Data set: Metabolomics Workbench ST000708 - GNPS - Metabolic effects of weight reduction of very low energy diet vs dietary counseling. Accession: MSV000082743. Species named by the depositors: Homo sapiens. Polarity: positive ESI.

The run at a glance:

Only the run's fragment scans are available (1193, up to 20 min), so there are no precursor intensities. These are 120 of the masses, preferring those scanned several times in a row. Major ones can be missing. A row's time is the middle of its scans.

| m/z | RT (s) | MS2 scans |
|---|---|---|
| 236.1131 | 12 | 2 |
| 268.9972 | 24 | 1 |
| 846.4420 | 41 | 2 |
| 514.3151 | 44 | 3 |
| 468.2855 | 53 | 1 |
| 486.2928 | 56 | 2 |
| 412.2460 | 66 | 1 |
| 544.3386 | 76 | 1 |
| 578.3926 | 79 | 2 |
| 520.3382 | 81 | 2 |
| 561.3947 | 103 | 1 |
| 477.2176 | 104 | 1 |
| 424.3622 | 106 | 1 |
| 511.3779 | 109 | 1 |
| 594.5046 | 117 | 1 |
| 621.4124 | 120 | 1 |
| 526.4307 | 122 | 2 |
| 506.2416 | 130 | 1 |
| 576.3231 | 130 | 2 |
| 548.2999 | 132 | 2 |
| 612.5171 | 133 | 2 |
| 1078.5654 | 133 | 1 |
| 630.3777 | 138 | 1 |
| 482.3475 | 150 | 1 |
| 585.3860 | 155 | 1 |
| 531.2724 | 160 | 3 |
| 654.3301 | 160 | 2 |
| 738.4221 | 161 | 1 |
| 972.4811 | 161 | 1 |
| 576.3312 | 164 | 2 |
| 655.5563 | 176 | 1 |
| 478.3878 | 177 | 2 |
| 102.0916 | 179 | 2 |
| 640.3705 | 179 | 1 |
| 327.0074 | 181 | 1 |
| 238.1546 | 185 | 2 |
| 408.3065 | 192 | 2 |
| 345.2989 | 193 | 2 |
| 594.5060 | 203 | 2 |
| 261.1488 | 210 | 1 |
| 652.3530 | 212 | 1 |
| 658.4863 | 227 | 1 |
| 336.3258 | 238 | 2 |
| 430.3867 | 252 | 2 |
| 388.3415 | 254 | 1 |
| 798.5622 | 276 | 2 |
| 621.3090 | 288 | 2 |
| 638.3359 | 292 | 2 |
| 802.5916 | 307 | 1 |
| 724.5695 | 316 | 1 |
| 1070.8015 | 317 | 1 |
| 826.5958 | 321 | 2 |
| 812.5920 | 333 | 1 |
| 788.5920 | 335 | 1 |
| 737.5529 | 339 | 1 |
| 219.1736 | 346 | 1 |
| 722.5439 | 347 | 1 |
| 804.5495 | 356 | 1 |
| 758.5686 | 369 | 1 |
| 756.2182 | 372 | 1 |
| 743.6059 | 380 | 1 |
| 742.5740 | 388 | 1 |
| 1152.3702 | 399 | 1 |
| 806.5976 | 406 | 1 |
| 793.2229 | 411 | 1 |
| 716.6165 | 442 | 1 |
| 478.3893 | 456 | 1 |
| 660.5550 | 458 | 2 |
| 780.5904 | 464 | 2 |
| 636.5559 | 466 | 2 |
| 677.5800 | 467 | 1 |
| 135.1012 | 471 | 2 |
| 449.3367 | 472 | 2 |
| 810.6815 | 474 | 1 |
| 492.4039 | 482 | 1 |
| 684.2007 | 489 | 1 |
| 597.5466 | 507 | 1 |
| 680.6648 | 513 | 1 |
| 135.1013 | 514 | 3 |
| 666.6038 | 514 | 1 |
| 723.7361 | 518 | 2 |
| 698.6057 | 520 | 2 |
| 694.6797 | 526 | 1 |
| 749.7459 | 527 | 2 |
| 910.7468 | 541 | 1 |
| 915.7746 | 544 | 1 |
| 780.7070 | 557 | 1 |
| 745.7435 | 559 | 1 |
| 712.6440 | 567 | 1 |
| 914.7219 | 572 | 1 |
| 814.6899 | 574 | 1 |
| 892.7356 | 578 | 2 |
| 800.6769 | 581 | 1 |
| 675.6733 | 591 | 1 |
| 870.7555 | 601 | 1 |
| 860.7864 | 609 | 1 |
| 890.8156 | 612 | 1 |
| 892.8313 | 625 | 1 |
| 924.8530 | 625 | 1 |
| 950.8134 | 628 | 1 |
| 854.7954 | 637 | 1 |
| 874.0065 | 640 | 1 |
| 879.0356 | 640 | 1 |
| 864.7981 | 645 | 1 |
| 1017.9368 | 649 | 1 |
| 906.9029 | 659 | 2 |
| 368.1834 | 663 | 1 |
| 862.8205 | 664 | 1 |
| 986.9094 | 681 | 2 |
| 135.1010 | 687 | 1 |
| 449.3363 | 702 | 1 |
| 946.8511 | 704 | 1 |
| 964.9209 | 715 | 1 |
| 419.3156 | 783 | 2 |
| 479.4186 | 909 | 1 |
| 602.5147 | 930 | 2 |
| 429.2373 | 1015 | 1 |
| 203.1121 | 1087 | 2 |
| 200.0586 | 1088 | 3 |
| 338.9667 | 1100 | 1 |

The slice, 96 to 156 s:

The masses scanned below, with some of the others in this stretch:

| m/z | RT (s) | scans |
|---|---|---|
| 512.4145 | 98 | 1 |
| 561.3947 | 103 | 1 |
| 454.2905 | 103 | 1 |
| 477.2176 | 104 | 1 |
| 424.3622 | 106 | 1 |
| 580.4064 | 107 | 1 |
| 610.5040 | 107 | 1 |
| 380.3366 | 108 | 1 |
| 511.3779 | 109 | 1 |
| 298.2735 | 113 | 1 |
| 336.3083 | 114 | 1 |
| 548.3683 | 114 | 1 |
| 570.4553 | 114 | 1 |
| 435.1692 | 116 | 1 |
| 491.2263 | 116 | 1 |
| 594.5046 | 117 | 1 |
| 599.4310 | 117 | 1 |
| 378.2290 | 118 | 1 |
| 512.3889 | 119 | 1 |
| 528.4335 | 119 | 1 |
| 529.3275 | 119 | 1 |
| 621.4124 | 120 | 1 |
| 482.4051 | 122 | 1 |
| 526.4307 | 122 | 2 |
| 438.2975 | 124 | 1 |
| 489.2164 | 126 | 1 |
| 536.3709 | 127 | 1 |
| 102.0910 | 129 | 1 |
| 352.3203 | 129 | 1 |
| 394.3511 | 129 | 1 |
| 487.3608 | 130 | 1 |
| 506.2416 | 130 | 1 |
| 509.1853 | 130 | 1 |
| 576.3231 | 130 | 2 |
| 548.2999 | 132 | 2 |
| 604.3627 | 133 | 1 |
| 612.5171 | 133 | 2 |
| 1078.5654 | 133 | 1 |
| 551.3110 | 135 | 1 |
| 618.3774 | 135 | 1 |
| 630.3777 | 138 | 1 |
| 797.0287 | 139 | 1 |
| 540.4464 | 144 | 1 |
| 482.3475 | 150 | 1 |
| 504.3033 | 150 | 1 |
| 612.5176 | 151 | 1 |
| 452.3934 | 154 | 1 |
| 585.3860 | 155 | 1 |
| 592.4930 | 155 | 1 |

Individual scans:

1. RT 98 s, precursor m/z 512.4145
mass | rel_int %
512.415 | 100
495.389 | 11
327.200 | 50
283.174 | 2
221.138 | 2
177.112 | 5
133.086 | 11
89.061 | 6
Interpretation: C26H58NO8+; most likely C26H54O8 as [M+NH4]+. No structure assigned. Likely class: Organooxygen compounds.
Structure candidates for C26H54O8 [M+NH4]+, most likely first: Dodecylheptaglycol, CCCCCCCCCCCCOCCOCCOCCOCCOCCOCCOCCO 18% | CCCCCCCCCCC(C)OCCOCCOCCOCCOCCOCCOCCO (in silico) 7% | CCCCCCCC(CCCC)OCCOCCOCCOCCOCCOCCOCCO 6% | other 69%
Peak assignments: m/z 512.415 precursor | m/z 495.389 C26H55O8+ | m/z 327.200 C14H31O8+ | m/z 177.112 C8H17O4+ | m/z 133.086 C6H13O3+

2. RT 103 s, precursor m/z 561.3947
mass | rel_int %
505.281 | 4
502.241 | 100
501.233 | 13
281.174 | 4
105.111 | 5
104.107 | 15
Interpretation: Best ion formula, uncertain: C28H58NaO9+. Another ion of the same compound would help confirm this.

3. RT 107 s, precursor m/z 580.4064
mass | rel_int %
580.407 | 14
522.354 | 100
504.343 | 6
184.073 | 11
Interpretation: No confident formula. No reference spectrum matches.

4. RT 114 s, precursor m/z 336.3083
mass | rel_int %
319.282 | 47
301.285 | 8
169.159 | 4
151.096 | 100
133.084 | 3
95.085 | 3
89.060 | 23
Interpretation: Tentatively Triethylene Glycol Monododecyl Ether, CCCCCCCCCCCCOCCOCCOCCO or a related isomer (C18H38O4, [M+NH4]+). A better scan would help confirm this.
Peak assignments: m/z 151.096 C6H15O4+

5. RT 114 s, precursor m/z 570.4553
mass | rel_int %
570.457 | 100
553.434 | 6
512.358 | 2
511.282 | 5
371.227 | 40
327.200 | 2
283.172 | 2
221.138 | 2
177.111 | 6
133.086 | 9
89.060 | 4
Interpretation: C29H64NO9+; most likely C29H60O9 as [M+NH4]+. No structure assigned. Likely class: Organooxygen compounds.
Structure candidates for C29H60O9 [M+NH4]+, most likely first: CCCCCCCCCCCC(C)OCCOCCOCCOCCOCCOCCOCCOCCO 23% | CCCCCCCCCCCCCOCCOCCOCCOCCOCCOCCOCCOCCO 6% | CCCCCCC(CCCCCC)OCCOCCOCCOCCOCCOCCOCCOCCO (in silico) 3% | other 68%
Peak assignments: m/z 570.457 precursor | m/z 371.227 C16H35O9+ | m/z 327.200 C14H31O8+ | m/z 221.138 C10H21O5+ | m/z 133.086 C6H13O3+ | m/z 89.060 C4H9O2+

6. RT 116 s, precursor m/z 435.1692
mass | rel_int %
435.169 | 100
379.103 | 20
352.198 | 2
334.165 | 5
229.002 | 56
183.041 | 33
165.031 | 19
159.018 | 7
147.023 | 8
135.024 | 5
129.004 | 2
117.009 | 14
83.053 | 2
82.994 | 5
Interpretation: C19H33O7P2+; most likely C19H32O7P2 as [M+H]+. No structure assigned. Likely class: Benzene and substituted derivatives.
Structure candidates for C19H32O7P2 [M+H]+, most likely first: CC(C)(C)c1ccc(OP2OCC(CO)(COP(O)O)CO2)c(C(C)(C)C)c1 (in silico) 20% | other 80%
Peak assignments: m/z 435.169 precursor | m/z 229.002 C5H11O6P2+ | m/z 165.031 C5H10O4P+

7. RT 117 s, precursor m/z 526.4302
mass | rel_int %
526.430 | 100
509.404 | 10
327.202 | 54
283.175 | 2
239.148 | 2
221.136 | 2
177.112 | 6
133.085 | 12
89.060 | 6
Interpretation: C27H60NO8+; most likely C27H56O8 as [M+NH4]+. No structure assigned. Likely class: Organooxygen compounds.
Peak assignments: m/z 526.430 precursor | m/z 509.404 C27H57O8+ | m/z 327.202 C14H31O8+ | m/z 283.175 C12H27O7+

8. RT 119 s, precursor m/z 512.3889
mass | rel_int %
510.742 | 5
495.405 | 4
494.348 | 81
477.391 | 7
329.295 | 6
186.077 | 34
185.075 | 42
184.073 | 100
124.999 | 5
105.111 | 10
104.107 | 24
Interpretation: A weak lead: LPC O-17:1, C25H52NO6P, [M+NH4]+. The selected precursor is its M+1 isotope peak.

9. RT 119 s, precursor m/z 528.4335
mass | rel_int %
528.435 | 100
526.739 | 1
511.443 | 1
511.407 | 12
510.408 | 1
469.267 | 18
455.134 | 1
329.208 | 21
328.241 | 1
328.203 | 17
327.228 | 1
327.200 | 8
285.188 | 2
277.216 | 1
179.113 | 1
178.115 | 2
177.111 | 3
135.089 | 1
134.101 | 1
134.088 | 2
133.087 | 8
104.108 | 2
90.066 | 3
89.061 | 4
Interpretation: Precursor loses NH3 to 511.407. By mass alone: 133.087 C6H13O3+. Often a marker: 133.087 (polyethylene glycol unit); isomers are possible. No confident formula. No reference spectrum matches.

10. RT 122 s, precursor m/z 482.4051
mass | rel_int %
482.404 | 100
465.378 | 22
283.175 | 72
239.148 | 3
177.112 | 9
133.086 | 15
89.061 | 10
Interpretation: C25H56NO7+; most likely C25H52O7 as [M+NH4]+. No structure assigned. Likely class: Organooxygen compounds.
Structure candidates for C25H52O7 [M+NH4]+, most likely first: CCCCCCCCCCCCCOCCOCCOCCOCCOCCOCCO 22% | CCCCCCCCCCCC(C)OCCOCCOCCOCCOCCOCCO (in silico) 10% | other 68%
Peak assignments: m/z 482.404 precursor | m/z 465.378 C25H53O7+ | m/z 283.175 C12H27O7+

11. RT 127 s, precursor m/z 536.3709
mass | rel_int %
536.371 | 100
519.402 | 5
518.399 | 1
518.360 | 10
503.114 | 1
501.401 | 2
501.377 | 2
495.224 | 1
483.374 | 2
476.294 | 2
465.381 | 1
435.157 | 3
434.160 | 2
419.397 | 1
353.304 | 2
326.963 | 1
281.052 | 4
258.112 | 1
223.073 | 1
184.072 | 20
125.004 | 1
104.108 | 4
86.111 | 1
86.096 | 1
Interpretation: [M+H]+ of LPC 19:1, C27H54NO7P (rule-based lipid annotation).
Peak assignments: m/z 536.371 precursor | m/z 518.360 C27H53NO6P+ | m/z 353.304 C22H41O3+ | m/z 223.073 C8H16O5P+ | m/z 104.108 C5H14NO+

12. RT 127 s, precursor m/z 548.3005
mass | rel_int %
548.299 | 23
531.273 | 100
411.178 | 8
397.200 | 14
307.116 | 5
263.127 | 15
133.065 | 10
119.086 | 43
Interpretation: C33H42NO6+; most likely C33H38O6 as [M+NH4]+. No structure assigned.
Peak assignments: m/z 548.299 precursor | m/z 531.273 C33H39O6+ | m/z 411.178 C24H27O6+ | m/z 397.200 C24H29O5+ | m/z 307.116 C16H19O6+ | m/z 263.127 C15H19O4+ | m/z 133.065 C9H9O+ | m/z 119.086 C9H11+

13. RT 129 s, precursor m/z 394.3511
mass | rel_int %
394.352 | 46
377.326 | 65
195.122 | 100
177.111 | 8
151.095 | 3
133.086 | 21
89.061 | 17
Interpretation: C21H48NO5+; most likely C21H44O5 as [M+NH4]+. No structure assigned. Likely class: Organooxygen compounds.
Structure candidates for C21H44O5 [M+NH4]+, most likely first: 2-[2-[2-(2-tridecoxyethoxy)ethoxy]ethoxy]ethanol, CCCCCCCCCCCCCOCCOCCOCCOCCO 26% | 2-[2-[2-[2-(11-methyldodecoxy)ethoxy]ethoxy]ethoxy]ethanol, CC(C)CCCCCCCCCCOCCOCCOCCOCCO 3% | other 71%
Peak assignments: m/z 394.352 precursor | m/z 377.326 C21H45O5+ | m/z 195.122 C8H19O5+

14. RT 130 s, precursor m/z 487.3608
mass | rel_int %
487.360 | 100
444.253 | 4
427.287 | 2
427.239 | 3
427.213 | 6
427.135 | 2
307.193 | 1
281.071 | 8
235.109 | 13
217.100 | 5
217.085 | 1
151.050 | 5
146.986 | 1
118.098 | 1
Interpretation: Best ion formula, uncertain: C25H52NaO7+. Another ion of the same compound would help confirm this.

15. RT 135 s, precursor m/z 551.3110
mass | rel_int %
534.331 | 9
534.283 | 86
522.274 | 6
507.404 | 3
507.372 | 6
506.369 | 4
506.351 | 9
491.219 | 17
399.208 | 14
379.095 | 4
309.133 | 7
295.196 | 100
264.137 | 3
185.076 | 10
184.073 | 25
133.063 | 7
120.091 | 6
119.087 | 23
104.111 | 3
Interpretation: Precursor loses NH3 to 534.283. No confident formula. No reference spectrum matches.

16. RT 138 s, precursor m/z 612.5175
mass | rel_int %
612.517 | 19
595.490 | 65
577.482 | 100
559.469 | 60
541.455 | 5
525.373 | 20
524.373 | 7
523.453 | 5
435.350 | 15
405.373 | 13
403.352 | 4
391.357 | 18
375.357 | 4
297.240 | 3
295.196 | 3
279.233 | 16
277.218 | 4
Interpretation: Best ion formula, uncertain: C36H70NO6+. The call may need more than this one scan.
Peak assignments: m/z 612.517 precursor | m/z 577.482 C36H65O5+ | m/z 559.469 C36H63O4+ | m/z 523.453 C36H59O2+ | m/z 405.373 C27H49O2+ | m/z 391.357 C26H47O2+ | m/z 279.233 C18H31O2+

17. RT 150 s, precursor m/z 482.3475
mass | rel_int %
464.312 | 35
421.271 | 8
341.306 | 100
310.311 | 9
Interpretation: Formula candidates: C27H48NO6+ 0.68. If C27H48NO6+: assigned ions: 341.306 C21H41O3+, 310.311 C20H40NO+. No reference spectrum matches.

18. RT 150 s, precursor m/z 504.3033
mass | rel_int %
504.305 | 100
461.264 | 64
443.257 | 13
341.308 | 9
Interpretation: LPE 18:0, C23H48NO7P, [M+Na]+ (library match). Branching and the place of the chain on the backbone are not determined. Compound class: lysophosphatidylethanolamine.
Peak assignments: m/z 504.305 precursor | m/z 461.264 C21H43NaO7P+

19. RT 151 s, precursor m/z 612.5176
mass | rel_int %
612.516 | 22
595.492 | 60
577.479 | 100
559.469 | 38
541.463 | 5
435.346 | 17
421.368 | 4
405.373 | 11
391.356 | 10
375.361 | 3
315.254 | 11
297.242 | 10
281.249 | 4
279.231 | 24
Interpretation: C36H70NO6+; most likely C36H66O6 as [M+NH4]+. No structure assigned.

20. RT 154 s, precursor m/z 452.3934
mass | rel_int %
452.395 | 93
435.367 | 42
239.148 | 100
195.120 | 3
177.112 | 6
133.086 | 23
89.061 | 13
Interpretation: C24H54NO6+; most likely C24H50O6 as [M+NH4]+. No structure assigned. Likely class: Organooxygen compounds.
Structure candidates for C24H50O6 [M+NH4]+, most likely first: CCCCCCCCCCCCCCOCCOCCOCCOCCOCCO 43% | CCCCCCCCCCCCC(C)OCCOCCOCCOCCOCCO (in silico) 5% | other 52%
Peak assignments: m/z 452.395 precursor | m/z 435.367 C24H51O6+ | m/z 239.148 C10H23O6+

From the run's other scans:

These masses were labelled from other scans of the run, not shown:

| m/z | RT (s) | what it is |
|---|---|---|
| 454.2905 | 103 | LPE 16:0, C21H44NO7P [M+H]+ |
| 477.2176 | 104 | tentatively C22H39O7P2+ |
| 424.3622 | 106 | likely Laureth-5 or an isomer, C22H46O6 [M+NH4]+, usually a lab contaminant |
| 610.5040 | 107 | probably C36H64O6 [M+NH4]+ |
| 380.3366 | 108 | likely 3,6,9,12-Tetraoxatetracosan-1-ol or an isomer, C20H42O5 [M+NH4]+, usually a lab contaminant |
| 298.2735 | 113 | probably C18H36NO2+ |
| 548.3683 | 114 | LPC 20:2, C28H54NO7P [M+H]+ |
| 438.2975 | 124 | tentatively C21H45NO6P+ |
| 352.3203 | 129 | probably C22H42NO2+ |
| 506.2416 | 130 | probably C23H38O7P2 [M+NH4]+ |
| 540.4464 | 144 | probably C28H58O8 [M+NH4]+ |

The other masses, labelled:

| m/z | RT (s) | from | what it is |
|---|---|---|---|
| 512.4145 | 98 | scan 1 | probably C26H54O8 [M+NH4]+, in a PEG-type series, so probably a contaminant |
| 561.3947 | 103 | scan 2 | tentatively C28H58NaO9+ |
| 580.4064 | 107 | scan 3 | not assigned |
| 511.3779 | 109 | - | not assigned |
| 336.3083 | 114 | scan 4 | tentatively Triethylene Glycol Monododecyl Ether or an isomer, C18H38O4 [M+NH4]+, usually a lab contaminant |
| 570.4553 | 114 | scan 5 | probably C29H60O9 [M+NH4]+ |
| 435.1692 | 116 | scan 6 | probably C19H32O7P2 [M+H]+ |
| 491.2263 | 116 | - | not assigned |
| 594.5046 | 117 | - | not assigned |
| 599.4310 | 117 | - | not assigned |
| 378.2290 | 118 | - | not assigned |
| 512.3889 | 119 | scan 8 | perhaps an isotope peak of C25H56N2O6P+ |
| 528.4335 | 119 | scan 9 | not assigned |
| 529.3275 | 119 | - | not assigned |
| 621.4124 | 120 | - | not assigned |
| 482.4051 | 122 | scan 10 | probably C25H52O7 [M+NH4]+ |
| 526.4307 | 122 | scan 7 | probably C27H56O8 [M+NH4]+ |
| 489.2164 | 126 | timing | probably [M+H]+ of the molecule that gives 506.2416 (C23H38O7P2) |
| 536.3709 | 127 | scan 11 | LPC 19:1, C27H54NO7P [M+H]+ |
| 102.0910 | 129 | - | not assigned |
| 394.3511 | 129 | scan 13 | probably C21H44O5 [M+NH4]+ |
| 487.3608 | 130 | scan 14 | tentatively C25H52NaO7+ |
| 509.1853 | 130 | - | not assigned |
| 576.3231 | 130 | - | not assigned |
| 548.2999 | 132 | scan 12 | probably C33H38O6 [M+NH4]+ |
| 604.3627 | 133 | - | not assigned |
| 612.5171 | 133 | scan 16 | tentatively C36H70NO6+ |
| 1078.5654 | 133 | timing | probably [2M+NH4]+ of the molecule that gives 548.2999 (C33H38O6) |
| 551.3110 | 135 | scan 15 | not assigned |
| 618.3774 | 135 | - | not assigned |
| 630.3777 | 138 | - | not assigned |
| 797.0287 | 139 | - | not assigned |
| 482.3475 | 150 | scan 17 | not assigned |
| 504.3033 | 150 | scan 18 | putatively LPE 18:0, C23H48NO7P [M+Na]+ |
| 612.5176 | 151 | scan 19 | probably C36H66O6 [M+NH4]+ |
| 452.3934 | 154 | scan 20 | probably C24H50O6 [M+NH4]+ |
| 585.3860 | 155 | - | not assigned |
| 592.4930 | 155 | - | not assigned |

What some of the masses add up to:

- At 130 s, 2 masses probably come from one molecule, C23H38O7P2: 506.2416 [M+NH4]+ and 489.2164 [M+H]+.
- At 132 s, 2 masses probably come from one molecule, C33H38O6: 548.2999 [M+NH4]+ and 1078.5654 [2M+NH4]+.